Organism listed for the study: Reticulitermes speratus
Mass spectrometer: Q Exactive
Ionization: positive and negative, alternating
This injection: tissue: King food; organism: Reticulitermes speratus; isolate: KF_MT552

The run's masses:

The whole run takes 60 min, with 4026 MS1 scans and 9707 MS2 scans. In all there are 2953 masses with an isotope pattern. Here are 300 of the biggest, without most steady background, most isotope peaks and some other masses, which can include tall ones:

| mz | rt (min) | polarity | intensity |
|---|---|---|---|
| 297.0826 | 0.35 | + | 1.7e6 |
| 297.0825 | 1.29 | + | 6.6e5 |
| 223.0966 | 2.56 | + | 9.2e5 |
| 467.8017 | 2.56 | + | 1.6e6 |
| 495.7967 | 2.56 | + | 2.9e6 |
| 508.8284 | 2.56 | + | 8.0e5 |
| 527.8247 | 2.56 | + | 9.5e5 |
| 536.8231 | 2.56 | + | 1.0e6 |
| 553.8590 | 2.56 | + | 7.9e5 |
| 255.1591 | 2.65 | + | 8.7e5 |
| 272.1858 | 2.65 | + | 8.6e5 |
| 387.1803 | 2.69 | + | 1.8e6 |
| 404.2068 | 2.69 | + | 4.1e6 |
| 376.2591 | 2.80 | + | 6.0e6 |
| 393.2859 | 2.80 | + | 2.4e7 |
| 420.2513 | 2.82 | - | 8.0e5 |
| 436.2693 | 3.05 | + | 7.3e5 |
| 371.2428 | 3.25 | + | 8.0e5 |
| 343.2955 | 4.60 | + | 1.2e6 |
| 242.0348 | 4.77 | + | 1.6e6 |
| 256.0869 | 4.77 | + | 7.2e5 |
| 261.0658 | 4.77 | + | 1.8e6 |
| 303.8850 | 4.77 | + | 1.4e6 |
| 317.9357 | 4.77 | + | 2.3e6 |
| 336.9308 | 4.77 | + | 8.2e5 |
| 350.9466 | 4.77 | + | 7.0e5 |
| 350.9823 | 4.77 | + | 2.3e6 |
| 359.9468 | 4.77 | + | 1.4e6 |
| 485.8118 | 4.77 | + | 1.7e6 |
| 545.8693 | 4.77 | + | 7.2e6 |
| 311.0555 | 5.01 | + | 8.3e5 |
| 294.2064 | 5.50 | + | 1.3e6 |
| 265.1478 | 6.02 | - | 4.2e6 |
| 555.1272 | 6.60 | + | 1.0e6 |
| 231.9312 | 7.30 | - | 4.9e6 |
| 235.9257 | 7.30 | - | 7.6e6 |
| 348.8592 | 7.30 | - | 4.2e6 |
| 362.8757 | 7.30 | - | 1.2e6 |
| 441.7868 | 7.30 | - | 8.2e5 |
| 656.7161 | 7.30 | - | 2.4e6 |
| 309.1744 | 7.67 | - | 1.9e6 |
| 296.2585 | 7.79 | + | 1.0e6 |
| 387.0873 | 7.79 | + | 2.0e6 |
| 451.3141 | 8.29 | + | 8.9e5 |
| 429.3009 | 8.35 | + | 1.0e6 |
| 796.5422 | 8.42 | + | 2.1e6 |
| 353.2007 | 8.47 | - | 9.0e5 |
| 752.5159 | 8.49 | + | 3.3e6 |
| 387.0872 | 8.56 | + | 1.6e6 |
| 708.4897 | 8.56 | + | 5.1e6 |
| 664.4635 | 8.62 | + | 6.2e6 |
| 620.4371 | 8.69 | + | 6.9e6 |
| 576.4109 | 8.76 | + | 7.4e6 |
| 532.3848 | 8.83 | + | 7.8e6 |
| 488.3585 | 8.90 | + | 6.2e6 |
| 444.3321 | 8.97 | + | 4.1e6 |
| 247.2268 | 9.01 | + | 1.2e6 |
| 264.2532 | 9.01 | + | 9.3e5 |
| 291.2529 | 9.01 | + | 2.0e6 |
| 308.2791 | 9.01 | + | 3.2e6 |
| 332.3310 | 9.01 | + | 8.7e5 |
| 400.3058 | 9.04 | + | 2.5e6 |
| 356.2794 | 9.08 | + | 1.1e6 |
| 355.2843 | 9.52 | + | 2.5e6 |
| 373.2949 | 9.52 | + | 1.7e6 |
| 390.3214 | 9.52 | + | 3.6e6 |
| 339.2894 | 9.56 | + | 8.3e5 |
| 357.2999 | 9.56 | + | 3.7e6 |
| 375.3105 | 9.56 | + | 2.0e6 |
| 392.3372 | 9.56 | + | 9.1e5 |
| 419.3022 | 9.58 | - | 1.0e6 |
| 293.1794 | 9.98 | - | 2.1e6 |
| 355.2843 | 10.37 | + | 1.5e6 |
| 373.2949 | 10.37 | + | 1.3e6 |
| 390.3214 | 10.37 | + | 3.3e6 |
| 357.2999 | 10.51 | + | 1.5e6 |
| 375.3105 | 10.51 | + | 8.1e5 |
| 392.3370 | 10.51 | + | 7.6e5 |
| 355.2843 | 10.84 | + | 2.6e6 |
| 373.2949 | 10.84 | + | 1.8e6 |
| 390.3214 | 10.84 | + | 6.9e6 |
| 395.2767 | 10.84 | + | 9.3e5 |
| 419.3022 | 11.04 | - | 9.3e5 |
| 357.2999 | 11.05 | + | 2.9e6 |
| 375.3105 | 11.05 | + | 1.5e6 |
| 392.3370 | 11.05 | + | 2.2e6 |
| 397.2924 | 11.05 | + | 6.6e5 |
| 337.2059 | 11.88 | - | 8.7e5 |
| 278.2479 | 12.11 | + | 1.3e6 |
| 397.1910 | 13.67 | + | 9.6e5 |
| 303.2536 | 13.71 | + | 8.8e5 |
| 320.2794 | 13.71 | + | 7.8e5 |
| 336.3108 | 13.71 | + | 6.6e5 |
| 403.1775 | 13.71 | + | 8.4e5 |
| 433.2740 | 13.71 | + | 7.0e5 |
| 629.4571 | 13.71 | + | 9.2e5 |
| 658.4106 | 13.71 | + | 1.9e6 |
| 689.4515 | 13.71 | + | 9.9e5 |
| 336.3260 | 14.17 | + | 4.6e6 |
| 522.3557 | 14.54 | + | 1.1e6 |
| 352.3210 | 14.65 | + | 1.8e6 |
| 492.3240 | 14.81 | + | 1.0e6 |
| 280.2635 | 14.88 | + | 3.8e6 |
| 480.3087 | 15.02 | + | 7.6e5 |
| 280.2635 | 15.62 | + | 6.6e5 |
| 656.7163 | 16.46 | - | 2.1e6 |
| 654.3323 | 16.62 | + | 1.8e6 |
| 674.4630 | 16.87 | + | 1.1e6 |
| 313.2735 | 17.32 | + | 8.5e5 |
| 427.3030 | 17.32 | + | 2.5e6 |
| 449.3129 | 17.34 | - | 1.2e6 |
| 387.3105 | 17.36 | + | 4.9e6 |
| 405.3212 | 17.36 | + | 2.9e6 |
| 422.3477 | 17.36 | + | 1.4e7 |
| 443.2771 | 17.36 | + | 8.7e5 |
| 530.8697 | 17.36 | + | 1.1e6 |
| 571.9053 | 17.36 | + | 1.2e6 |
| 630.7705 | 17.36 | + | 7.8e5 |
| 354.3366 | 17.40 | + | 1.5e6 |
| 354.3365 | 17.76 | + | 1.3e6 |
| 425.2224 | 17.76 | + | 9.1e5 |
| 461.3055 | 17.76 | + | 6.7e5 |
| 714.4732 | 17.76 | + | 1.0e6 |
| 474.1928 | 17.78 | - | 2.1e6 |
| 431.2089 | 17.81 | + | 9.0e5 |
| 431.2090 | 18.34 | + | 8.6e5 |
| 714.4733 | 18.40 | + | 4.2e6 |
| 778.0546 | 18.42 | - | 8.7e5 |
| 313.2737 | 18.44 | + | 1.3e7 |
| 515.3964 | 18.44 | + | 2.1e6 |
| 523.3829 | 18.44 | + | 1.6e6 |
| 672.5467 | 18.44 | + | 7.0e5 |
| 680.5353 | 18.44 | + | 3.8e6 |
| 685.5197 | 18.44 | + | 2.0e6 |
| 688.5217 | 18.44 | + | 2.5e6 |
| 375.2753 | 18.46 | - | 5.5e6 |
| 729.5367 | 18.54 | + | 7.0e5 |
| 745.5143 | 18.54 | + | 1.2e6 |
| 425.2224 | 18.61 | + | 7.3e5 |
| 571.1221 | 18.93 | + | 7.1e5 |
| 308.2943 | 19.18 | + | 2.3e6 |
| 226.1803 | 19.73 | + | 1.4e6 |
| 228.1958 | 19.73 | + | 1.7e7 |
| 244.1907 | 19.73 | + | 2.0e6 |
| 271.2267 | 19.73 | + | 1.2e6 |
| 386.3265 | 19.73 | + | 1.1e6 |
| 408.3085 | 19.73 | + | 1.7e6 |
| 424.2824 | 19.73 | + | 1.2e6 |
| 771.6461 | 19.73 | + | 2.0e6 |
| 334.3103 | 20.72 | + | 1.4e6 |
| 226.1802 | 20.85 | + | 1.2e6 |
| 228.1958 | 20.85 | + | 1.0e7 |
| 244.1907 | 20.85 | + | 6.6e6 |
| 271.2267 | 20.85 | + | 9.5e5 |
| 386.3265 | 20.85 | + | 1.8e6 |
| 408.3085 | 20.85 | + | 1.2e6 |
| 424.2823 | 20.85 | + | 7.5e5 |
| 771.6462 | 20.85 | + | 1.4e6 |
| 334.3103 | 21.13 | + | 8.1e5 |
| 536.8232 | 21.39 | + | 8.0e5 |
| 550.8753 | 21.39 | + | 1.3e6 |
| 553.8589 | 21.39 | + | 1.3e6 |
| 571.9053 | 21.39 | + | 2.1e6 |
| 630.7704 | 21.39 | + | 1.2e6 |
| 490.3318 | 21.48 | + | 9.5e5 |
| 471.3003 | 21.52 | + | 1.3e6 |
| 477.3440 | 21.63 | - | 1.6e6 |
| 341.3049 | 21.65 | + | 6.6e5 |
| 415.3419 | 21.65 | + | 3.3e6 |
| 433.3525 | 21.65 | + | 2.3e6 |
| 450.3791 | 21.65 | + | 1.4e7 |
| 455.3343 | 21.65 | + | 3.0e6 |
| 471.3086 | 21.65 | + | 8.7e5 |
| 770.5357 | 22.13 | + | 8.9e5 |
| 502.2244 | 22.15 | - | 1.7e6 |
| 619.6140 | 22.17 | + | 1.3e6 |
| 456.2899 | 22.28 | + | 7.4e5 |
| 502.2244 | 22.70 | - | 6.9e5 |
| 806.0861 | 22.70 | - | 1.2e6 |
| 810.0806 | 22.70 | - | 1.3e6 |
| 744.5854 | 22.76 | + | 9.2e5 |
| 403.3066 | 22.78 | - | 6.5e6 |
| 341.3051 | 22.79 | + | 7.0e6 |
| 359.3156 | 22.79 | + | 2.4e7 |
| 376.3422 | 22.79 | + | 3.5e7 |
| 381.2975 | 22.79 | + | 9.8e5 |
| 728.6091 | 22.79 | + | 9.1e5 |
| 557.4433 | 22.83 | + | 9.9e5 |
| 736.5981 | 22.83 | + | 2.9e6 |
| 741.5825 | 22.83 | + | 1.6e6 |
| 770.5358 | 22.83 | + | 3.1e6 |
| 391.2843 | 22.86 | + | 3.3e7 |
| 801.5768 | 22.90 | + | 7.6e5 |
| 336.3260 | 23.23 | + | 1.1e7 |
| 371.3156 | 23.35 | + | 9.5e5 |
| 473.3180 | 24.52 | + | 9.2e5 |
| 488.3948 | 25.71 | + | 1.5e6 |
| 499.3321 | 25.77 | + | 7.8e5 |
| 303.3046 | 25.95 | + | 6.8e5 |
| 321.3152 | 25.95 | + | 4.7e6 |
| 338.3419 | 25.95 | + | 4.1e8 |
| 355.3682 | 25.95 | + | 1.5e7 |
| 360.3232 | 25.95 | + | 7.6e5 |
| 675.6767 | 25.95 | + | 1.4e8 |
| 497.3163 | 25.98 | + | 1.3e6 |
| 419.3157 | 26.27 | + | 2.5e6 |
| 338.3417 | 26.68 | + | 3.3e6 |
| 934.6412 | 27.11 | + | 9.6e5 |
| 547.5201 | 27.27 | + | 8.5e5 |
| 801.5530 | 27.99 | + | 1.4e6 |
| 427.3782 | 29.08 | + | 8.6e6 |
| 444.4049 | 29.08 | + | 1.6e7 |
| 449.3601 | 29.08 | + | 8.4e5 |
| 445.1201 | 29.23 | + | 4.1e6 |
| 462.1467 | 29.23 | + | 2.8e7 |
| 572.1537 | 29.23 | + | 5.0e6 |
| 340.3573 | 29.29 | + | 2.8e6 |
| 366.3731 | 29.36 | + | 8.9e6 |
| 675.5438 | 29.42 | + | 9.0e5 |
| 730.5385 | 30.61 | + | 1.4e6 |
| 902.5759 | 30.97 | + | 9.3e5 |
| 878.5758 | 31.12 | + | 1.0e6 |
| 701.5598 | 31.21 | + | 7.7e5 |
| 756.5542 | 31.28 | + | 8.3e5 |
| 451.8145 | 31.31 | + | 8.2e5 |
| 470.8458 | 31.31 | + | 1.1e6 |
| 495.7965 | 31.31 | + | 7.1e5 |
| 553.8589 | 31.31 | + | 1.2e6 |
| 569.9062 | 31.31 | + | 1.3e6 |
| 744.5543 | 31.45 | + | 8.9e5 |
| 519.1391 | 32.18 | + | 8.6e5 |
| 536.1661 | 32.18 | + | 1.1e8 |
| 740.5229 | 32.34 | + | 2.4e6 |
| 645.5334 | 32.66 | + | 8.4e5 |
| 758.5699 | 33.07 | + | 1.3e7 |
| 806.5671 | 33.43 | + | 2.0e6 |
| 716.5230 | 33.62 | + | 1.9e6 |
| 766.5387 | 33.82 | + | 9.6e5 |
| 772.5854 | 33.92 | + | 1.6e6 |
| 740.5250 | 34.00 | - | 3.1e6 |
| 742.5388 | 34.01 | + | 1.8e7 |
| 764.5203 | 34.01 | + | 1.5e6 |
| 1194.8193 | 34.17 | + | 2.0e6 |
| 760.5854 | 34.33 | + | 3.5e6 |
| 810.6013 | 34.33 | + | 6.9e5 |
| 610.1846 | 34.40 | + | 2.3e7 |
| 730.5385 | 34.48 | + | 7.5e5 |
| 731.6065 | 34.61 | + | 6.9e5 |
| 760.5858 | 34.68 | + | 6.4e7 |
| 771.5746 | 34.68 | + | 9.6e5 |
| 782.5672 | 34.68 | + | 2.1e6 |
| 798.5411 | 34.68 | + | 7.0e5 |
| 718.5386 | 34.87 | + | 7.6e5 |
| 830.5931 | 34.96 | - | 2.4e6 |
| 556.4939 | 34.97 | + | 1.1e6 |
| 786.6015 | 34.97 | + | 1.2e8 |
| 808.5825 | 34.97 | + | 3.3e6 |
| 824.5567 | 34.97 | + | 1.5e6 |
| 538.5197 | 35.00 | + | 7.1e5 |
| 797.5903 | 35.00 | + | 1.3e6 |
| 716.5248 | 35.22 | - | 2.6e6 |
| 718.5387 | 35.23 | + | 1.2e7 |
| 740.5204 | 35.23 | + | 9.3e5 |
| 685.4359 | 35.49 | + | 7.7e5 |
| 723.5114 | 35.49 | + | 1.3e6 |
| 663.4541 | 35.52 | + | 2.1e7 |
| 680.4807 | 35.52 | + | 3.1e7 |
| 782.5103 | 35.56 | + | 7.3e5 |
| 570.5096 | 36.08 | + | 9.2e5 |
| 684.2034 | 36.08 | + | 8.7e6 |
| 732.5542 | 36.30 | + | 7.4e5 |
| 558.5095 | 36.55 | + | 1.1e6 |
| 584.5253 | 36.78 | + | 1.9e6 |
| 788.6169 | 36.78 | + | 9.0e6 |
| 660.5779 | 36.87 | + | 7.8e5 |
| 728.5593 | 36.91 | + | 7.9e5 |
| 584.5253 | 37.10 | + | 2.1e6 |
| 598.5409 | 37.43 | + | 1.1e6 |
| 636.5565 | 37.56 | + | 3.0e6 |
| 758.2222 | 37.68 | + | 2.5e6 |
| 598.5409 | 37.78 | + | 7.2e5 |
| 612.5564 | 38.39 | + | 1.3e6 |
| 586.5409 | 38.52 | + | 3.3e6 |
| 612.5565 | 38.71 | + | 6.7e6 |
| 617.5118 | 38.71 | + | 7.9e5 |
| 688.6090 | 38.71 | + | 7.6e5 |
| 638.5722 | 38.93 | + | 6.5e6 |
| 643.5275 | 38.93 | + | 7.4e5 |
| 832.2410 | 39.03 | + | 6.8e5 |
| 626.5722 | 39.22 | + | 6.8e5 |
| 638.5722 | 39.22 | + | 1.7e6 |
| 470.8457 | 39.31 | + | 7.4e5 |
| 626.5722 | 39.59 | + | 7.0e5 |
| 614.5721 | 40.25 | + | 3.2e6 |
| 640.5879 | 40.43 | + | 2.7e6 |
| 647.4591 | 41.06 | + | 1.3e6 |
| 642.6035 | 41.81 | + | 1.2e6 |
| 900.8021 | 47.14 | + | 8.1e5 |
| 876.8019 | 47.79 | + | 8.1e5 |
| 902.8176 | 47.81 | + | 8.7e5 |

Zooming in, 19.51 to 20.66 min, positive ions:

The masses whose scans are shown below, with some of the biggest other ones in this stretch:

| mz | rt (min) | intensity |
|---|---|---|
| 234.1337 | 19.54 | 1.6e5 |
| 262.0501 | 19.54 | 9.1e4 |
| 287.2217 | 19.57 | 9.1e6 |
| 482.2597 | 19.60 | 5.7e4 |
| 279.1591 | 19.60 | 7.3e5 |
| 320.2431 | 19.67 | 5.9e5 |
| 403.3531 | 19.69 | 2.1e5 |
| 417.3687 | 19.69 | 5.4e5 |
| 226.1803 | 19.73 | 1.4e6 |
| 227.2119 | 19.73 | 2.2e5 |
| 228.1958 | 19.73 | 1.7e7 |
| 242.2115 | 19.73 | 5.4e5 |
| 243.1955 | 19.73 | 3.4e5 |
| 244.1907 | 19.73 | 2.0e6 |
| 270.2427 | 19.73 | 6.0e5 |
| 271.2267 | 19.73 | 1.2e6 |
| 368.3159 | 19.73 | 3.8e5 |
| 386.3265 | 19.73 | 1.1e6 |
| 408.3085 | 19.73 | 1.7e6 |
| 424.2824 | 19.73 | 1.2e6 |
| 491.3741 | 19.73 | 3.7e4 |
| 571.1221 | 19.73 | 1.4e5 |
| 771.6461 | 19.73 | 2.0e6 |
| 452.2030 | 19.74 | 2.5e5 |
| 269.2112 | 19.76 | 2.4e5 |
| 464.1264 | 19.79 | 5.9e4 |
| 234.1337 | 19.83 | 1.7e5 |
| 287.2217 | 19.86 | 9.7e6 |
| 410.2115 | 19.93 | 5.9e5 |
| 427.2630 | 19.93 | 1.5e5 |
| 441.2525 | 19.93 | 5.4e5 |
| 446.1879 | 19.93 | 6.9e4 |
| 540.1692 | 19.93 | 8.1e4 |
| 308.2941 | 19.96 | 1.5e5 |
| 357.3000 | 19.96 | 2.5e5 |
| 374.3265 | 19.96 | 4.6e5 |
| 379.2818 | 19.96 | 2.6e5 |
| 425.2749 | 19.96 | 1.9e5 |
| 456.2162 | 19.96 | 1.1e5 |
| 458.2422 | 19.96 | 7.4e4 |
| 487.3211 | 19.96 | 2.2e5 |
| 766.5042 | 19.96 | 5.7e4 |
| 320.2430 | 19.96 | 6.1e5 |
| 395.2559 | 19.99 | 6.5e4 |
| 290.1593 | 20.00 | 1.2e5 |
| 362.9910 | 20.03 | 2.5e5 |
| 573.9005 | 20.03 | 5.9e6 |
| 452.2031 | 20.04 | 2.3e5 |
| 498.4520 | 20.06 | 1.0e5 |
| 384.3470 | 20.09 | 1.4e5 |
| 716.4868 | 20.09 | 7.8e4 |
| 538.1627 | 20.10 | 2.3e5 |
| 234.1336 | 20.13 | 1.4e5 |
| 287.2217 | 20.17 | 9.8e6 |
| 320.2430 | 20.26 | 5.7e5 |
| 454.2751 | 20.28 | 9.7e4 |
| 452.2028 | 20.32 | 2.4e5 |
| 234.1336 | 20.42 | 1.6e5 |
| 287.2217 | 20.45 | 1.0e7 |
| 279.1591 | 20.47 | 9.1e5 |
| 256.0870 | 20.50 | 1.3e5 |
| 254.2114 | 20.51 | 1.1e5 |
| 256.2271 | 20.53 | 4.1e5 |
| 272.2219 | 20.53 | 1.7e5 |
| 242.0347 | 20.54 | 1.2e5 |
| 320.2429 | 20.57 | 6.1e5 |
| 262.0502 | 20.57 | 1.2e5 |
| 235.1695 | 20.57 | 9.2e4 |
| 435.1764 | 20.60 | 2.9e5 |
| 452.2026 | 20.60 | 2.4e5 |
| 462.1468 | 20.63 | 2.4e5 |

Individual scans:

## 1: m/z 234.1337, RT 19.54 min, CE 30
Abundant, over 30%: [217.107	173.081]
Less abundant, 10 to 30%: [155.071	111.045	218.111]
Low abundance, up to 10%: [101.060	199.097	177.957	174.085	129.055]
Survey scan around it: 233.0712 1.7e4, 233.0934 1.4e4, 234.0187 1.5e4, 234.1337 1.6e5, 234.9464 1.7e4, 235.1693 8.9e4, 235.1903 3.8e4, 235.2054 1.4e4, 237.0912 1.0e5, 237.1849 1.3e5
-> Ion formula C10H20NO5+; adduct and structure open. (p = 1.00).
Annotated peaks: 101.060: C5H9O2+ (C5H11NO3 lost); 111.045: C6H7O2+; 129.055: C6H9O3+ (C4H11NO2 lost); 155.071: C8H11O3+; 173.081: C8H13O4+ (C2H7NO lost); 199.097: C10H15O4+ (H2O + NH3 lost); 217.107: C10H17O5+ (NH3 lost)

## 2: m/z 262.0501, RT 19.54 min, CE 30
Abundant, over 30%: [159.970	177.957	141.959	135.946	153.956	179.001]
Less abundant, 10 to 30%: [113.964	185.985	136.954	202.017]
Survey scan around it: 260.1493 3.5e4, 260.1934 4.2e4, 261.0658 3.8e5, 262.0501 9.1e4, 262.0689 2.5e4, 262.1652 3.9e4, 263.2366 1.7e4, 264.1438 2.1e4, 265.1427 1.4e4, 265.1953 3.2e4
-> Reads as inorganic or metal-containing ion. (p = 0.80)

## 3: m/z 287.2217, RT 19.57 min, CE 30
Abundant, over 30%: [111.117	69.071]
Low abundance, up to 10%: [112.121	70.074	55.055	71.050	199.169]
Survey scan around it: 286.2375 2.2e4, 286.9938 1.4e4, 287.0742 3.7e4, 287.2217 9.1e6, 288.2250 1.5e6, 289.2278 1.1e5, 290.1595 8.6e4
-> [M+H]+ of C16H30O4: 2,2,4-Trimethyl-1,3-pentadienol diisobutyrate, CC(C)C(=O)OCC(C)(C)C(OC(=O)C(C)C)C(C)C. (p = 0.93). Likely class: Carboxylic acids and derivatives.
Chance of each structure for C16H30O4 [M+H]+: 2,2,4-Trimethyl-1,3-pentadienol diisobutyrate, CC(C)C(=O)OCC(C)(C)C(OC(=O)C(C)C)C(C)C (93%); none of these (7%)
Annotated peaks: 69.071: C5H9+; 111.117: C8H15+ (C8H16O4 lost)

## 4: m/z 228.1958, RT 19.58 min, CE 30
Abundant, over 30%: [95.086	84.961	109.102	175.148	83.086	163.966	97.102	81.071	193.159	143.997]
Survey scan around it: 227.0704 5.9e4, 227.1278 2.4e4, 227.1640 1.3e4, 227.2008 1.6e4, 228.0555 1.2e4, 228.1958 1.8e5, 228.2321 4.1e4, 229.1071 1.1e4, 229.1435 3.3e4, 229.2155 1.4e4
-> Ion formula C13H26NO2+; adduct and structure open. (p = 1.00). Likely class: Fatty Acyls.
Annotated peaks: 81.071: C6H9+ (C7H17NO2 lost); 83.086: C6H11+ (C7H15NO2 lost); 95.086: C7H11+ (C6H15NO2 lost); 97.102: C7H13+ (C6H13NO2 lost); 109.102: C8H13+ (C5H13NO2 lost); 175.148: C13H19+ (2 H2O + NH3 lost); 193.159: C13H21O+ (H2O + NH3 lost)

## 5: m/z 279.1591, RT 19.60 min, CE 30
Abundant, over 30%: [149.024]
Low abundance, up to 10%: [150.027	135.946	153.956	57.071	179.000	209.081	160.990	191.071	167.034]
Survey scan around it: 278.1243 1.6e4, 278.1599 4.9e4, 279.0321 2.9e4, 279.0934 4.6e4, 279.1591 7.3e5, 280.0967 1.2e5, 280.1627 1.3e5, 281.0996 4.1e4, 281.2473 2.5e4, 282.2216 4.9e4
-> Likely formula C16H22O4 ([M+H]+, ion C16H23O4+). (p = 1.00). Likely class: Benzene and substituted derivatives.
Annotated peaks: 57.071: C4H9+; 149.024: C8H5O3+ (C8H18O lost)

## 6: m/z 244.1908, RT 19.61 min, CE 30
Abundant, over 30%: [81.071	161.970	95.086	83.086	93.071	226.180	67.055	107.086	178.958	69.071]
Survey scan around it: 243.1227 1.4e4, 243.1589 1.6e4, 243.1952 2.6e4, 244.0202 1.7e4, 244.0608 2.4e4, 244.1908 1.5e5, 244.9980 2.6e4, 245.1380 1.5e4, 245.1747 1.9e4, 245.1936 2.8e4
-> Ion formula C13H26NO3+; adduct and structure open. (p = 0.95).
Annotated peaks: 67.055: C5H7+ (C8H19NO3 lost); 69.071: C5H9+ (C8H17NO3 lost); 81.071: C6H9+ (C7H17NO3 lost); 83.086: C6H11+ (C7H15NO3 lost); 93.071: C7H9+; 95.086: C7H11+ (C6H15NO3 lost); 107.086: C8H11+; 226.180: C13H24NO2+ (H2O lost)

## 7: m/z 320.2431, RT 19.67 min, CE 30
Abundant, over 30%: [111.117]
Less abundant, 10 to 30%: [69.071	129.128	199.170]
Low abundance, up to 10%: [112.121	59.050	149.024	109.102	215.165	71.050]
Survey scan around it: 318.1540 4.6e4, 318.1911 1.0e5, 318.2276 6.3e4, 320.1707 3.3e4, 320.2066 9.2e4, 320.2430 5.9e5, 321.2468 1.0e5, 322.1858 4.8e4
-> Likely formula C16H30O5 ([M+NH4]+, ion C16H34NO5+). (p = 0.96).
Annotated peaks: 69.071: C5H9+; 111.117: C8H15+; 129.128: C8H17O+ (C8H17NO4 lost); 199.170: C12H23O2+ (C4H11NO3 lost)

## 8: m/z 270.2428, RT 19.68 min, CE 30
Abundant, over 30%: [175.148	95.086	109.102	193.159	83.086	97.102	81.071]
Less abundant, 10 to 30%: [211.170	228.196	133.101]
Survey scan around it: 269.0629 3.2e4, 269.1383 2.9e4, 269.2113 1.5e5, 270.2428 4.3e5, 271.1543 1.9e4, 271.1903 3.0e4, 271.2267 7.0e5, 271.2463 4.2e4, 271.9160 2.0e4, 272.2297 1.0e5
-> Ion formula C16H32NO2+; adduct and structure open. (p = 0.90).
Annotated peaks: 81.071: C6H9+ (C10H23NO2 lost); 83.086: C6H11+ (C10H21NO2 lost); 95.086: C7H11+ (C9H21NO2 lost); 97.102: C7H13+ (C9H19NO2 lost); 109.102: C8H13+ (C8H19NO2 lost); 133.101: C10H13+; 175.148: C13H19+; 193.159: C13H21O+; 211.170: C13H23O2+ (C3H9N lost); 228.196: C13H26NO2+ (C3H6 lost)

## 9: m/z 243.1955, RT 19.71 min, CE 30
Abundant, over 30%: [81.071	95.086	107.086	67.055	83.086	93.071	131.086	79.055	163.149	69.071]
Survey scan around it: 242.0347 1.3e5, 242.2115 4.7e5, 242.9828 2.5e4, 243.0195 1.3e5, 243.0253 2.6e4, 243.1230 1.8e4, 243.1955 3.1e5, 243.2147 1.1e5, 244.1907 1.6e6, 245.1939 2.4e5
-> Ion formula C14H27O3+; adduct and structure open. (p = 0.99).
Annotated peaks: 67.055: C5H7+ (C9H20O3 lost); 69.071: C5H9+ (C9H18O3 lost); 79.055: C6H7+; 81.071: C6H9+ (C8H18O3 lost); 83.086: C6H11+ (C8H16O3 lost); 93.071: C7H9+; 95.086: C7H11+ (C7H16O3 lost); 107.086: C8H11+; 131.086: C10H11+; 163.149: C12H19+

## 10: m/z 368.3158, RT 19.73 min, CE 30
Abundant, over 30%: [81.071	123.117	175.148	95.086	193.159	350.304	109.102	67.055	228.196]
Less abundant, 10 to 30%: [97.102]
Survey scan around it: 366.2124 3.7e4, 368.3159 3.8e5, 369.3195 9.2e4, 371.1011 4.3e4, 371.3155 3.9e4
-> Ion formula C22H42NO3+; adduct and structure open. (p = 0.98).
Annotated peaks: 67.055: C5H7+; 81.071: C6H9+; 95.086: C7H11+; 97.102: C7H13+; 109.102: C8H13+; 123.117: C9H15+; 175.148: C13H19+; 193.159: C13H21O+ (C9H21NO2 lost); 228.196: C13H26NO2+ (C9H16O lost)

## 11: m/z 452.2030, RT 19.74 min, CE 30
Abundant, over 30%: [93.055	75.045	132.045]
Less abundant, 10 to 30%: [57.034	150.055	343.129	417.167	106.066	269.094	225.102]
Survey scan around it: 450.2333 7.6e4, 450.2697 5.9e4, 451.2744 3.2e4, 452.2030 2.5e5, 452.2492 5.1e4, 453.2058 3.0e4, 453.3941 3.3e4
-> Likely formula C21H26N2O8 ([M+NH4]+, ion C21H30N3O8+). (p = 0.95). Likely class: Benzene and substituted derivatives.
Chance of each structure for C21H26N2O8 [M+NH4]+: O=C(Nc1ccc(Cc2ccc(NC(=O)OCC(O)CO)cc2)cc1)OCC(O)CO (in silico) (21%); O=C(Nc1ccc(Cc2ccc(NC(=O)OC(CO)CO)cc2)cc1)OC(CO)CO (6%); none of these (73%)
Annotated peaks: 57.034: C3H5O+; 75.045: C3H7O2+; 93.055: C3H9O3+; 106.066: C7H8N+; 132.045: C8H6NO+; 150.055: C8H8NO2+; 225.102: C14H13N2O+; 343.129: C18H19N2O5+; 417.167: C21H25N2O7+ (H2O + NH3 lost)

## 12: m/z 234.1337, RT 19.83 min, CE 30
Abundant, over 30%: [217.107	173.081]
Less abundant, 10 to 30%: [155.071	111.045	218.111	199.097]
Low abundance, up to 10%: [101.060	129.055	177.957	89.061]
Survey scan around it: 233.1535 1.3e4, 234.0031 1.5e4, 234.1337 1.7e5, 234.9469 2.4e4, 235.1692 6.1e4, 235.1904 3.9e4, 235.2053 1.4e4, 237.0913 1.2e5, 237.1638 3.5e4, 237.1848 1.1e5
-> Ion formula C10H20NO5+; adduct and structure open. (p = 1.00).
Annotated peaks: 89.061: C4H9O2+ (C6H11NO3 lost); 101.060: C5H9O2+ (C5H11NO3 lost); 111.045: C6H7O2+; 129.055: C6H9O3+ (C4H11NO2 lost); 155.071: C8H11O3+; 173.081: C8H13O4+ (C2H7NO lost); 199.097: C10H15O4+ (H2O + NH3 lost); 217.107: C10H17O5+ (NH3 lost)

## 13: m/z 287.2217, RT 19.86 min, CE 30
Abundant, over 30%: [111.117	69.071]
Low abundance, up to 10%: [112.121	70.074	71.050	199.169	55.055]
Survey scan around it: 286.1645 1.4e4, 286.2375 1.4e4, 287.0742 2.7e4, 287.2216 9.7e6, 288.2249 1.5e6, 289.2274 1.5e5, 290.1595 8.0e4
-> [M+H]+ of C16H30O4: 2,2,4-Trimethyl-1,3-pentadienol diisobutyrate, CC(C)C(=O)OCC(C)(C)C(OC(=O)C(C)C)C(C)C. (p = 0.93). Likely class: Carboxylic acids and derivatives.
Chance of each structure for C16H30O4 [M+H]+: 2,2,4-Trimethyl-1,3-pentadienol diisobutyrate, CC(C)C(=O)OCC(C)(C)C(OC(=O)C(C)C)C(C)C (93%); none of these (7%)
Annotated peaks: 69.071: C5H9+; 111.117: C8H15+ (C8H16O4 lost)

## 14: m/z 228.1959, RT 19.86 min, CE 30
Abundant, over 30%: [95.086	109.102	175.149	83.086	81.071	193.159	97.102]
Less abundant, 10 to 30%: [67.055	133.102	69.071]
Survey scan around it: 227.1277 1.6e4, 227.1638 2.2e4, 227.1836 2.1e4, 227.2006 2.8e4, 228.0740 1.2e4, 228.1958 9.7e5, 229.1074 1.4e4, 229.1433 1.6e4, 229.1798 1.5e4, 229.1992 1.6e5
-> Ion formula C13H26NO2+; adduct and structure open. (p = 1.00). Likely class: Fatty Acyls.
Annotated peaks: 67.055: C5H7+ (C8H19NO2 lost); 69.071: C5H9+ (C8H17NO2 lost); 81.071: C6H9+ (C7H17NO2 lost); 83.086: C6H11+ (C7H15NO2 lost); 95.086: C7H11+ (C6H15NO2 lost); 97.102: C7H13+ (C6H13NO2 lost); 109.102: C8H13+ (C5H13NO2 lost); 133.102: C10H13+; 175.149: C13H19+ (2 H2O + NH3 lost); 193.159: C13H21O+ (H2O + NH3 lost)

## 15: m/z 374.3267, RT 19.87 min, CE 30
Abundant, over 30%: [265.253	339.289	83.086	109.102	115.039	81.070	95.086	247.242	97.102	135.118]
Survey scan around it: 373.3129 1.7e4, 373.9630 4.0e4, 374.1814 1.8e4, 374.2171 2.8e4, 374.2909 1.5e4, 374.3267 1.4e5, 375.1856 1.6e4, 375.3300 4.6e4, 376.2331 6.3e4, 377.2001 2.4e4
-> Ion formula C21H44NO4+; adduct and structure open. (p = 1.00). Likely class: Glycerolipids.
Annotated peaks: 81.070: C6H9+; 83.086: C6H11+; 95.086: C7H11+; 97.102: C7H13+; 109.102: C8H13+; 115.039: C5H7O3+; 135.118: C10H15+; 247.242: C18H31+; 265.253: C18H33O+

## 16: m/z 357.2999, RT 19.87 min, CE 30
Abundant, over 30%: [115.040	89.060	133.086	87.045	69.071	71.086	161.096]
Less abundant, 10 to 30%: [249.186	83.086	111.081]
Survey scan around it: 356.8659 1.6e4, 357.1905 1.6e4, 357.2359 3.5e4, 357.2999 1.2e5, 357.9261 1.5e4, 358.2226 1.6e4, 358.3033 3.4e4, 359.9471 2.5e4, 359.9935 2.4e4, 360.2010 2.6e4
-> Best ion formula, uncertain: C21H41O4+. (p = 0.83).
Annotated peaks: 69.071: C5H9+; 71.086: C5H11+; 83.086: C6H11+; 87.045: C4H7O2+; 111.081: C7H11O+; 115.040: C5H7O3+; 161.096: C11H13O+

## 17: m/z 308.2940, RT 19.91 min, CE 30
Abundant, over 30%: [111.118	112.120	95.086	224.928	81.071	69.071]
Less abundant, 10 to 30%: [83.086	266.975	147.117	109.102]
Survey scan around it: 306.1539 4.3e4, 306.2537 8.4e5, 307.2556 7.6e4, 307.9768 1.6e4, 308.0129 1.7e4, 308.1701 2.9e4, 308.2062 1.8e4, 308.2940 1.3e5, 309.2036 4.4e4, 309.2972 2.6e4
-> Best ion formula, uncertain: C20H38NO+. (p = 0.52).
Annotated peaks: 69.071: C5H9+; 81.071: C6H9+; 83.086: C6H11+; 95.086: C7H11+; 109.102: C8H13+ (C12H25NO lost); 111.118: C8H15+ (C12H23NO lost); 147.117: C11H15+

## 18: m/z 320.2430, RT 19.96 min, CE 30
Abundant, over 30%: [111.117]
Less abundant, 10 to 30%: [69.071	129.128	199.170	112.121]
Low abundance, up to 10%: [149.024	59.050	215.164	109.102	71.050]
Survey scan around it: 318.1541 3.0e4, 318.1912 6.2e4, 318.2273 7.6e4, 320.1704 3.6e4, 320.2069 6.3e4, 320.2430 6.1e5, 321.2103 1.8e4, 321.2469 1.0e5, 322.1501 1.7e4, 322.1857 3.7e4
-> Likely formula C16H30O5 ([M+NH4]+, ion C16H34NO5+). (p = 0.96).
Annotated peaks: 69.071: C5H9+; 111.117: C8H15+; 129.128: C8H17O+ (C8H17NO4 lost); 199.170: C12H23O2+ (C4H11NO3 lost)

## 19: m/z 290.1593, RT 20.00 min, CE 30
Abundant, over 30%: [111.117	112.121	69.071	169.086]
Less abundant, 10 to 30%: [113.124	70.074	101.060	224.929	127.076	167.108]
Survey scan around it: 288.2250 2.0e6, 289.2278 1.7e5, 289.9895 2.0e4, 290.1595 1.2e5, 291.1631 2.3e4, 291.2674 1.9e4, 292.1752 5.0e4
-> Best ion formula, uncertain: C13H24NO6+. (p = 0.64).
Annotated peaks: 69.071: C5H9+; 101.060: C5H9O2+ (C8H15NO4 lost); 111.117: C8H15+ (C5H9NO6 lost); 127.076: C7H11O2+ (C6H13NO4 lost); 167.108: C10H15O2+ (C3H9NO4 lost); 169.086: C9H13O3+ (C4H11NO3 lost)

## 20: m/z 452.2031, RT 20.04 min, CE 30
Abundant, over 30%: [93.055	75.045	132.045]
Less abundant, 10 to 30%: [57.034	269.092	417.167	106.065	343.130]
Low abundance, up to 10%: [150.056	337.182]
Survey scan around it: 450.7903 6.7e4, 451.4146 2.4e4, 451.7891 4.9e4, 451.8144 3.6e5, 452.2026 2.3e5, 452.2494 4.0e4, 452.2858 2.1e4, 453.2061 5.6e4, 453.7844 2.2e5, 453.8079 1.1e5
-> Likely formula C21H26N2O8 ([M+NH4]+, ion C21H30N3O8+). (p = 0.95). Likely class: Benzene and substituted derivatives.
Chance of each structure for C21H26N2O8 [M+NH4]+: O=C(Nc1ccc(Cc2ccc(NC(=O)OCC(O)CO)cc2)cc1)OCC(O)CO (in silico) (21%); O=C(Nc1ccc(Cc2ccc(NC(=O)OC(CO)CO)cc2)cc1)OC(CO)CO (6%); none of these (73%)
Annotated peaks: 57.034: C3H5O+; 75.045: C3H7O2+; 93.055: C3H9O3+; 106.065: C7H8N+; 132.045: C8H6NO+; 150.056: C8H8NO2+; 343.130: C18H19N2O5+; 417.167: C21H25N2O7+ (H2O + NH3 lost)

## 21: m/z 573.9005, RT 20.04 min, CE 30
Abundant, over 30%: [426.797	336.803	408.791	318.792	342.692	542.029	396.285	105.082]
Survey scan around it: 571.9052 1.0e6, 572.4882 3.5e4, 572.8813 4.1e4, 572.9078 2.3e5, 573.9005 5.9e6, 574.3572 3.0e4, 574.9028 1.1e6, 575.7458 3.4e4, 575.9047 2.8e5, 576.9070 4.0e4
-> Reads as inorganic or metal-containing ion. (p = 0.65)

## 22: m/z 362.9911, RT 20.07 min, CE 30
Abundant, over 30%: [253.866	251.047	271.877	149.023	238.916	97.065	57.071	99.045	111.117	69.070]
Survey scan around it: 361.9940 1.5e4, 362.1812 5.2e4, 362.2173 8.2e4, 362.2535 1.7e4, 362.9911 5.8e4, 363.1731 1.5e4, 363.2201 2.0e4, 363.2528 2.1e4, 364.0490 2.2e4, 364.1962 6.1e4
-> Not annotated. The spectrum may be mixed.

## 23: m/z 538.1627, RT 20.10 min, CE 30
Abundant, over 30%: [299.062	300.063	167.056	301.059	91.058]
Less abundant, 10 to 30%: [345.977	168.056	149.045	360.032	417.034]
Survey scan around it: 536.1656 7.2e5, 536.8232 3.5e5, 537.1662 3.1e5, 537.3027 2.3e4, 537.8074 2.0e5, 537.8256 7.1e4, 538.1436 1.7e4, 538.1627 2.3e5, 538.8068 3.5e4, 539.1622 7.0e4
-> No confident match or formula. The spectrum may be mixed.

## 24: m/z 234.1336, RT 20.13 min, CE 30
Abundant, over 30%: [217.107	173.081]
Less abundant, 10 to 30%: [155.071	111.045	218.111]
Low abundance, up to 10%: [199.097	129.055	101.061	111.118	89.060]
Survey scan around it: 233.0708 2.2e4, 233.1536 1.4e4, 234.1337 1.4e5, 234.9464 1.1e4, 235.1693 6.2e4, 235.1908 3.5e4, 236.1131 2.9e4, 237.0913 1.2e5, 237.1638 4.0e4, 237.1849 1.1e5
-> Ion formula C10H20NO5+; adduct and structure open. (p = 1.00).
Annotated peaks: 89.060: C4H9O2+ (C6H11NO3 lost); 101.061: C5H9O2+ (C5H11NO3 lost); 111.045: C6H7O2+; 111.118: C8H15+ (C2H5NO5 lost); 129.055: C6H9O3+ (C4H11NO2 lost); 155.071: C8H11O3+; 173.081: C8H13O4+ (C2H7NO lost); 199.097: C10H15O4+ (H2O + NH3 lost); 217.107: C10H17O5+ (NH3 lost)

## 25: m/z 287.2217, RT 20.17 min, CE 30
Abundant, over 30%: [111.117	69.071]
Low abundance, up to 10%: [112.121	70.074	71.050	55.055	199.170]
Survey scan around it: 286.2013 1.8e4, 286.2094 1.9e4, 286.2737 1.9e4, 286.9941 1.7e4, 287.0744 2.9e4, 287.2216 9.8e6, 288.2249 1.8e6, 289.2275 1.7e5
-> [M+H]+ of C16H30O4: 2,2,4-Trimethyl-1,3-pentadienol diisobutyrate, CC(C)C(=O)OCC(C)(C)C(OC(=O)C(C)C)C(C)C. (p = 0.93). Likely class: Carboxylic acids and derivatives.
Chance of each structure for C16H30O4 [M+H]+: 2,2,4-Trimethyl-1,3-pentadienol diisobutyrate, CC(C)C(=O)OCC(C)(C)C(OC(=O)C(C)C)C(C)C (93%); none of these (7%)
Annotated peaks: 69.071: C5H9+; 111.117: C8H15+ (C8H16O4 lost)

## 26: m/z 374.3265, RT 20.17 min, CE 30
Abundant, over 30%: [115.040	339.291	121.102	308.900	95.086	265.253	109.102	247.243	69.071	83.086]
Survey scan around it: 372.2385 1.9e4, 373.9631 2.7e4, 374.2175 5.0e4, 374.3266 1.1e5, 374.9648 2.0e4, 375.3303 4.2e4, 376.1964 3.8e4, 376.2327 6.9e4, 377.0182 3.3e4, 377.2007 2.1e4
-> Ion formula C21H44NO4+; adduct and structure open. (p = 1.00).
Annotated peaks: 69.071: C5H9+; 83.086: C6H11+; 95.086: C7H11+; 109.102: C8H13+; 115.040: C5H7O3+; 121.102: C9H13+; 247.243: C18H31+; 265.253: C18H33O+; 339.291: C21H39O3+ (H2O + NH3 lost)

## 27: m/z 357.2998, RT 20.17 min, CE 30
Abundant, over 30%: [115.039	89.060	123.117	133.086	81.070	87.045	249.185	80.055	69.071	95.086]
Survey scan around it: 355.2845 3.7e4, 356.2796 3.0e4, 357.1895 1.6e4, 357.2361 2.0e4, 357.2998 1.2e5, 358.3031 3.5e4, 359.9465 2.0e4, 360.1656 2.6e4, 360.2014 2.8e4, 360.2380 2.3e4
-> Ion formula C21H41O4+; adduct and structure open. (p = 0.92).
Annotated peaks: 81.070: C6H9+; 87.045: C4H7O2+; 95.086: C7H11+; 115.039: C5H7O3+; 123.117: C9H15+

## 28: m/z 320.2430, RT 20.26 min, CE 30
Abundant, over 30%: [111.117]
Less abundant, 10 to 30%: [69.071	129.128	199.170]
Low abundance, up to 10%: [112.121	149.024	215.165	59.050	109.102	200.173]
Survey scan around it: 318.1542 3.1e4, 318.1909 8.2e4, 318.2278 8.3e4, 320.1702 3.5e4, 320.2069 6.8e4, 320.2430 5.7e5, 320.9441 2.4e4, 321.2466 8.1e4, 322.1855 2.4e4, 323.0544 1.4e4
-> Likely formula C16H30O5 ([M+NH4]+, ion C16H34NO5+). (p = 0.96).
Annotated peaks: 69.071: C5H9+; 111.117: C8H15+; 129.128: C8H17O+ (C8H17NO4 lost); 199.170: C12H23O2+ (C4H11NO3 lost)

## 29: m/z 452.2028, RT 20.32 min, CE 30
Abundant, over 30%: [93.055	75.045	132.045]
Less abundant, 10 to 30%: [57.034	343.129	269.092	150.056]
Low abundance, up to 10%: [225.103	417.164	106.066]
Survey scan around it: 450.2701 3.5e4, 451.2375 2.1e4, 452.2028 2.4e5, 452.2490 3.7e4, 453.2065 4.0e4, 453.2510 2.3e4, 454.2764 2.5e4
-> Likely formula C21H26N2O8 ([M+NH4]+, ion C21H30N3O8+). (p = 0.95). Likely class: Benzene and substituted derivatives.
Chance of each structure for C21H26N2O8 [M+NH4]+: O=C(Nc1ccc(Cc2ccc(NC(=O)OCC(O)CO)cc2)cc1)OCC(O)CO (in silico) (21%); O=C(Nc1ccc(Cc2ccc(NC(=O)OC(CO)CO)cc2)cc1)OC(CO)CO (6%); none of these (73%)
Annotated peaks: 57.034: C3H5O+; 75.045: C3H7O2+; 93.055: C3H9O3+; 106.066: C7H8N+; 132.045: C8H6NO+; 150.056: C8H8NO2+; 225.103: C14H13N2O+

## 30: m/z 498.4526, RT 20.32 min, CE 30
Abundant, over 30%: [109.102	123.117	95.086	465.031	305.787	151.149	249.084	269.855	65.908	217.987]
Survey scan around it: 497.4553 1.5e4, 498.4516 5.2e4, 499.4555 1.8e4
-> Best ion formula, uncertain: C30H60NO4+. A better scan would help confirm this. Some main peaks are unassigned, so the spectrum may be mixed.

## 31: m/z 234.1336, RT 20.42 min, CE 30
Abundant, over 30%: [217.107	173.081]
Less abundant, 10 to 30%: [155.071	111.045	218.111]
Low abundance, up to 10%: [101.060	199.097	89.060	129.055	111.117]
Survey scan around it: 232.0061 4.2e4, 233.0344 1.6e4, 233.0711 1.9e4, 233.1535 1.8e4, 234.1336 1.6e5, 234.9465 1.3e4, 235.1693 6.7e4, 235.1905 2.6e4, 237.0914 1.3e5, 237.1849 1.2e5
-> Ion formula C10H20NO5+; adduct and structure open. (p = 1.00).
Annotated peaks: 89.060: C4H9O2+ (C6H11NO3 lost); 101.060: C5H9O2+ (C5H11NO3 lost); 111.045: C6H7O2+; 111.117: C8H15+ (C2H5NO5 lost); 129.055: C6H9O3+ (C4H11NO2 lost); 155.071: C8H11O3+; 173.081: C8H13O4+ (C2H7NO lost); 199.097: C10H15O4+ (H2O + NH3 lost); 217.107: C10H17O5+ (NH3 lost)

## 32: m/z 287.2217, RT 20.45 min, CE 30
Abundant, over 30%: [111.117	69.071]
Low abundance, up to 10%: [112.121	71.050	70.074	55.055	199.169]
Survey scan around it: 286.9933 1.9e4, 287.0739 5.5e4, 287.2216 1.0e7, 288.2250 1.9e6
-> [M+H]+ of C16H30O4: 2,2,4-Trimethyl-1,3-pentadienol diisobutyrate, CC(C)C(=O)OCC(C)(C)C(OC(=O)C(C)C)C(C)C. (p = 0.93). Likely class: Carboxylic acids and derivatives.
Chance of each structure for C16H30O4 [M+H]+: 2,2,4-Trimethyl-1,3-pentadienol diisobutyrate, CC(C)C(=O)OCC(C)(C)C(OC(=O)C(C)C)C(C)C (93%); none of these (7%)
Annotated peaks: 69.071: C5H9+; 111.117: C8H15+ (C8H16O4 lost)

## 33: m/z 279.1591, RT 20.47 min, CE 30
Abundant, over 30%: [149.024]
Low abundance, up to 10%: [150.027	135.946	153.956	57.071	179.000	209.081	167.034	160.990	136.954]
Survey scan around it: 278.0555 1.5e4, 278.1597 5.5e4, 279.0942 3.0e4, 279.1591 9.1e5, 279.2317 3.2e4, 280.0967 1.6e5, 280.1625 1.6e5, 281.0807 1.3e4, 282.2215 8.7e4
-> Likely formula C16H22O4 ([M+H]+, ion C16H23O4+). (p = 1.00). Likely class: Benzene and substituted derivatives.
Annotated peaks: 57.071: C4H9+; 149.024: C8H5O3+ (C8H18O lost)

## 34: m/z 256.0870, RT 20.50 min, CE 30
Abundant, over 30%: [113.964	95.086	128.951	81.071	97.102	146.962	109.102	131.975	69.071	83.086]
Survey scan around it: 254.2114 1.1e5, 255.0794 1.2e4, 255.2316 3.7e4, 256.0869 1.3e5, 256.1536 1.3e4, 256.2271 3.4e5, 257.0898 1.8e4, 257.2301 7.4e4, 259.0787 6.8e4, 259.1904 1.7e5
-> Likely iron adduct ion: FeC10H20N2O2+. A better scan would help confirm this. (p = 0.93) The spectrum may be mixed.

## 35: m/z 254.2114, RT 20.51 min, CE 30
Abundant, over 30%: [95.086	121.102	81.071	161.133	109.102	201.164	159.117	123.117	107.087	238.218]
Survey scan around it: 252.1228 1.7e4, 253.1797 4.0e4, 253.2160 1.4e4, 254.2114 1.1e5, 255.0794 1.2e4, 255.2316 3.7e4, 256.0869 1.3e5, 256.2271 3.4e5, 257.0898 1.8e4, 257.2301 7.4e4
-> Likely formula C15H24O2 ([M+NH4]+, ion C15H28NO2+). (p = 0.98).
Annotated peaks: 81.071: C6H9+ (C9H19NO2 lost); 95.086: C7H11+ (C8H17NO2 lost); 107.087: C8H11+ (C7H17NO2 lost); 109.102: C8H13+ (C7H15NO2 lost); 121.102: C9H13+ (C6H15NO2 lost); 123.117: C9H15+ (C6H13NO2 lost); 159.117: C12H15+; 161.133: C12H17+; 201.164: C15H21+ (2 H2O + NH3 lost)

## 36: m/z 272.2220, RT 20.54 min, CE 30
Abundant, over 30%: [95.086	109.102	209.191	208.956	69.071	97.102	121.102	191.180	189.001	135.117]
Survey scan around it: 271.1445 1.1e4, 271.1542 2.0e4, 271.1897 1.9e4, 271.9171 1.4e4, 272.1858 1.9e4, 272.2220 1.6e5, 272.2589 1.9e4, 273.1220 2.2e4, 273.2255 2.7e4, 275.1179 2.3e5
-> Ion formula C15H30NO3+; adduct and structure open. (p = 0.99).
Annotated peaks: 69.071: C5H9+; 95.086: C7H11+ (C8H19NO3 lost); 97.102: C7H13+ (C8H17NO3 lost); 109.102: C8H13+ (C7H17NO3 lost); 121.102: C9H13+; 135.117: C10H15+; 191.180: C14H23+; 209.191: C14H25O+ (CH5NO2 lost)

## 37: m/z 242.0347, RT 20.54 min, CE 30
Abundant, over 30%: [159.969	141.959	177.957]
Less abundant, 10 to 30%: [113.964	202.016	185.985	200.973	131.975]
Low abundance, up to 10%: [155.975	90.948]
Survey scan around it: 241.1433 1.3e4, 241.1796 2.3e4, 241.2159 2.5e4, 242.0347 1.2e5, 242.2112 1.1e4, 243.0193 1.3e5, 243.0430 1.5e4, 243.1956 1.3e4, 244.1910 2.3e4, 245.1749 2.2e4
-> Reads as inorganic or metal-containing ion. (p = 0.80)

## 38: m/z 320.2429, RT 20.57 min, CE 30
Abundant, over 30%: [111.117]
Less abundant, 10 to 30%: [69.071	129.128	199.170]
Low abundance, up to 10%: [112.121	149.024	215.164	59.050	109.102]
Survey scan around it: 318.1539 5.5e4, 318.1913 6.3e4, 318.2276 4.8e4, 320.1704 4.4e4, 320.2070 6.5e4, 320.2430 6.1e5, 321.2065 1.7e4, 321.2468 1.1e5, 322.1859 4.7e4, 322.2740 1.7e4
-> Likely formula C16H30O5 ([M+NH4]+, ion C16H34NO5+). (p = 0.96).
Annotated peaks: 69.071: C5H9+; 111.117: C8H15+; 129.128: C8H17O+ (C8H17NO4 lost); 199.170: C12H23O2+ (C4H11NO3 lost)

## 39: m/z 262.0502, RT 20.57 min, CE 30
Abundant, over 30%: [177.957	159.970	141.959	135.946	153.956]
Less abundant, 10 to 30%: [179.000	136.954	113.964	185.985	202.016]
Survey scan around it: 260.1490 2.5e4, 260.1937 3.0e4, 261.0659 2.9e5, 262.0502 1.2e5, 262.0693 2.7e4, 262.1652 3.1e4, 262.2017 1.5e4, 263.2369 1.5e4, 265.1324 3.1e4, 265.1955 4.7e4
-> Reads as inorganic or metal-containing ion. (p = 0.80)

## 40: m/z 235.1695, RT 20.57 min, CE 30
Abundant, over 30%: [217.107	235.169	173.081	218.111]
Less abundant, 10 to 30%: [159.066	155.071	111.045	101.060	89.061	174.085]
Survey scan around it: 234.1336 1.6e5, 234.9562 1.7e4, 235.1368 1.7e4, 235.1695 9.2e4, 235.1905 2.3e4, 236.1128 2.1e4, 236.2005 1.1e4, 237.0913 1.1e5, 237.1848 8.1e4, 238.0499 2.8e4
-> Best ion formula, uncertain: C15H23O2+. The call may need more than this one scan. Some main peaks are unassigned, so the spectrum may be mixed.

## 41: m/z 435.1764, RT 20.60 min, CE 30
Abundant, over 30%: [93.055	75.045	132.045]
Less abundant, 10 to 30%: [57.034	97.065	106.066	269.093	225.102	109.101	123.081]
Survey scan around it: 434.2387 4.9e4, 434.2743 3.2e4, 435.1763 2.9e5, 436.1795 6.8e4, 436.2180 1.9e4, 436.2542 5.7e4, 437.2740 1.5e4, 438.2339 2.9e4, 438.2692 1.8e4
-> Best ion formula, uncertain: C21H27N2O8+. (p = 0.63).
Chance of each structure for C21H26N2O8 [M+H]+: O=C(Nc1ccc(Cc2ccc(NC(=O)OCC(O)CO)cc2)cc1)OCC(O)CO (in silico) (18%); none of these (82%)
Annotated peaks: 57.034: C3H5O+; 75.045: C3H7O2+; 93.055: C3H9O3+; 97.065: C6H9O+; 106.066: C7H8N+; 109.101: C8H13+; 123.081: C8H11O+; 132.045: C8H6NO+; 225.102: C14H13N2O+; 269.093: C15H13N2O3+ (C6H14O5 lost)

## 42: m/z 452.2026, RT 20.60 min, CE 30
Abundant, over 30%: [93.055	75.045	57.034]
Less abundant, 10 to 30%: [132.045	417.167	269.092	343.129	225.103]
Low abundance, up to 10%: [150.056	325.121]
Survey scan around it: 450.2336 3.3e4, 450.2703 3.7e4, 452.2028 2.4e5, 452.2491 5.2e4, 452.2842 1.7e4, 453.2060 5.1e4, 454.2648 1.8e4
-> Likely formula C21H26N2O8 ([M+NH4]+, ion C21H30N3O8+). (p = 0.95). Likely class: Benzene and substituted derivatives.
Chance of each structure for C21H26N2O8 [M+NH4]+: O=C(Nc1ccc(Cc2ccc(NC(=O)OCC(O)CO)cc2)cc1)OCC(O)CO (in silico) (21%); O=C(Nc1ccc(Cc2ccc(NC(=O)OC(CO)CO)cc2)cc1)OC(CO)CO (6%); none of these (73%)
Annotated peaks: 57.034: C3H5O+; 75.045: C3H7O2+; 93.055: C3H9O3+; 132.045: C8H6NO+; 150.056: C8H8NO2+; 225.103: C14H13N2O+; 417.167: C21H25N2O7+ (H2O + NH3 lost)

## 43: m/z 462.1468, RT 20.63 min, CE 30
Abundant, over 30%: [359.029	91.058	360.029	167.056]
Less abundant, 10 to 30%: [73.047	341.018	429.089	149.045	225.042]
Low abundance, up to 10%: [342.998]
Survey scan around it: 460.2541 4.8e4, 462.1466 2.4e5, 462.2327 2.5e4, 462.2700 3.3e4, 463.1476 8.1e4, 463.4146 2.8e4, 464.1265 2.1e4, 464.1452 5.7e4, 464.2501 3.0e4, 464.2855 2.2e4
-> Reads as siloxane background ion. (p = 0.95)

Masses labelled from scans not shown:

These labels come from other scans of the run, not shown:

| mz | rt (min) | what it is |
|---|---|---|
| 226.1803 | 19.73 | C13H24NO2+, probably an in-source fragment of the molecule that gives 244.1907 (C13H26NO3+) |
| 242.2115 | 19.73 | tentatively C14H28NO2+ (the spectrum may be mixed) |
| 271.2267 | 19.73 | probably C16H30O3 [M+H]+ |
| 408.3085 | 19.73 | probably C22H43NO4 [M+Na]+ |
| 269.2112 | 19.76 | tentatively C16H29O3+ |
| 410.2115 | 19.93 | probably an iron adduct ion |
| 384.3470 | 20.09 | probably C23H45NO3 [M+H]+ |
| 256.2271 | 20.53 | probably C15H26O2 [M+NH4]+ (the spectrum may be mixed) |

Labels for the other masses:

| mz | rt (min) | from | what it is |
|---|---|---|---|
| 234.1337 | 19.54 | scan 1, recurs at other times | C10H20NO5+ (perhaps background, or a peak's tail) |
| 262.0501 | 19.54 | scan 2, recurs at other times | probably an inorganic or metal-containing ion (perhaps background, or a peak's tail) |
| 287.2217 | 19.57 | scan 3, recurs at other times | 2,2,4-Trimethyl-1,3-pentadienol diisobutyrate, C16H30O4 [M+H]+, usually a lab contaminant (perhaps background, or a peak's tail) |
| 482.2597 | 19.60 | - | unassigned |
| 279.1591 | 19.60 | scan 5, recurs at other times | probably C16H22O4 [M+H]+ (perhaps background, or a peak's tail) |
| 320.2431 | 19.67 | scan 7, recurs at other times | probably C16H30O5 [M+NH4]+ (perhaps background, or a peak's tail) |
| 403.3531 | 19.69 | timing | probably [M+NH4]+ of the molecule that gives 408.3085 (C22H43NO4) |
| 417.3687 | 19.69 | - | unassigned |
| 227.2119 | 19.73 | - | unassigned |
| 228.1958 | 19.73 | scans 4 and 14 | C13H26NO2+ |
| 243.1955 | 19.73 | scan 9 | C14H27O3+ |
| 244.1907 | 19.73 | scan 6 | C13H26NO3+ |
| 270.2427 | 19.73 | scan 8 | C16H32NO2+ |
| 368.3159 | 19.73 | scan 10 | C22H42NO3+ |
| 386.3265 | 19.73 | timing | probably [M+H]+ of the molecule that gives 408.3085 (C22H43NO4) |
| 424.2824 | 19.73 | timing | probably [M+K]+ of the molecule that gives 408.3085 (C22H43NO4) |
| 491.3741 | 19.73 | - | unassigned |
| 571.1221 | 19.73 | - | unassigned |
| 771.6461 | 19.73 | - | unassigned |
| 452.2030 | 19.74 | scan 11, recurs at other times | probably C21H26N2O8 [M+NH4]+ (perhaps background, or a peak's tail) |
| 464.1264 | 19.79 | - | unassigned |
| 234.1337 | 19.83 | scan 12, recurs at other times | C10H20NO5+ (perhaps background, or a peak's tail) |
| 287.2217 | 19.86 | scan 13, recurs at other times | 2,2,4-Trimethyl-1,3-pentadienol diisobutyrate, C16H30O4 [M+H]+, usually a lab contaminant (perhaps background, or a peak's tail) |
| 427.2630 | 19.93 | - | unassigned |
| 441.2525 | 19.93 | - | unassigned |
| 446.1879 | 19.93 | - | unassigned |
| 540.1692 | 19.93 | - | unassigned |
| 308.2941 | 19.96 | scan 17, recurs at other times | tentatively C20H38NO+ (perhaps background, or a peak's tail) |
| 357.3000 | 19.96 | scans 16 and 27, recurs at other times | tentatively C21H41O4+ (perhaps background, or a peak's tail) |
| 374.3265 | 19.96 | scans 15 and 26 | C21H44NO4+, which with 379.2818 and 395.2559 fits [M+NH4]+ of C21H40O4 |
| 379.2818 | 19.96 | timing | probably [M+Na]+ of the molecule that gives 374.3265 (C21H40O4) |
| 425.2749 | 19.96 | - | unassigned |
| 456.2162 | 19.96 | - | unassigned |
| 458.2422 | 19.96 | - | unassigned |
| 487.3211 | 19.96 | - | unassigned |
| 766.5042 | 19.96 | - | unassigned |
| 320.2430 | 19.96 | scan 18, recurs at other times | probably C16H30O5 [M+NH4]+ (perhaps background, or a peak's tail) |
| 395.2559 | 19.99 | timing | probably [M+K]+ of the molecule that gives 374.3265 (C21H40O4) |
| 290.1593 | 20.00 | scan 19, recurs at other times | tentatively C13H24NO6+ (perhaps background, or a peak's tail) |
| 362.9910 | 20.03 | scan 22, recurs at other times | unassigned (perhaps background, or a peak's tail) |
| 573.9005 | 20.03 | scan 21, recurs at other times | probably an inorganic or metal-containing ion (perhaps background, or a peak's tail) |
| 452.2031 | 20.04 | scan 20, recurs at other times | probably C21H26N2O8 [M+NH4]+ (perhaps background, or a peak's tail) |
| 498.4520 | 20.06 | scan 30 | tentatively C30H60NO4+ (the spectrum may be mixed) |
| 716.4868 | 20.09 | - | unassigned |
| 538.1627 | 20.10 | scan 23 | unassigned |
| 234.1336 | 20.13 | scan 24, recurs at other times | C10H20NO5+ (perhaps background, or a peak's tail) |
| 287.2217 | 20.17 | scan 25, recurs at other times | 2,2,4-Trimethyl-1,3-pentadienol diisobutyrate, C16H30O4 [M+H]+, usually a lab contaminant (perhaps background, or a peak's tail) |
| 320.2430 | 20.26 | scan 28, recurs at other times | probably C16H30O5 [M+NH4]+ (perhaps background, or a peak's tail) |
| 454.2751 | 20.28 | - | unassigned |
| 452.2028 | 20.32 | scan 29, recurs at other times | probably C21H26N2O8 [M+NH4]+ (perhaps background, or a peak's tail) |
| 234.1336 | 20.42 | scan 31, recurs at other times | C10H20NO5+ (perhaps background, or a peak's tail) |
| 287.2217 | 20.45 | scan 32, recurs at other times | 2,2,4-Trimethyl-1,3-pentadienol diisobutyrate, C16H30O4 [M+H]+, usually a lab contaminant (perhaps background, or a peak's tail) |
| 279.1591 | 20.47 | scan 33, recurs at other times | probably C16H22O4 [M+H]+ (perhaps background, or a peak's tail) |
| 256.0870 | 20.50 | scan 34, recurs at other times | probably an iron adduct ion (perhaps background, or a peak's tail) |
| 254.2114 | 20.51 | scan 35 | probably C15H24O2 [M+NH4]+ |
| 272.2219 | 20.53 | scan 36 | C15H30NO3+ |
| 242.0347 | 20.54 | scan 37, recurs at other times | probably an inorganic or metal-containing ion (perhaps background, or a peak's tail) |
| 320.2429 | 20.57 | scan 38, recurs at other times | probably C16H30O5 [M+NH4]+ (perhaps background, or a peak's tail) |
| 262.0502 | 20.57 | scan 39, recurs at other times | probably an inorganic or metal-containing ion (perhaps background, or a peak's tail) |
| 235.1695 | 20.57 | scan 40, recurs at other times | tentatively C15H23O2+ (the spectrum may be mixed) (perhaps background, or a peak's tail) |
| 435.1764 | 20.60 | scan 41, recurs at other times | tentatively C21H27N2O8+ (perhaps background, or a peak's tail) |
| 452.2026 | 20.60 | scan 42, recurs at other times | probably C21H26N2O8 [M+NH4]+ (perhaps background, or a peak's tail) |
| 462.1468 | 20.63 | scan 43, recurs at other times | probably a siloxane background ion (perhaps background, or a peak's tail) |

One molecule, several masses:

- At 19.73 min, 4 masses probably come from one molecule, C22H43NO4: 408.3085 [M+Na]+, 386.3265 [M+H]+, 403.3531 [M+NH4]+ and 424.2824 [M+K]+.
- At 19.96 min, 3 masses probably come from one molecule, C21H40O4: 374.3265 [M+NH4]+, 379.2818 [M+Na]+ and 395.2559 [M+K]+.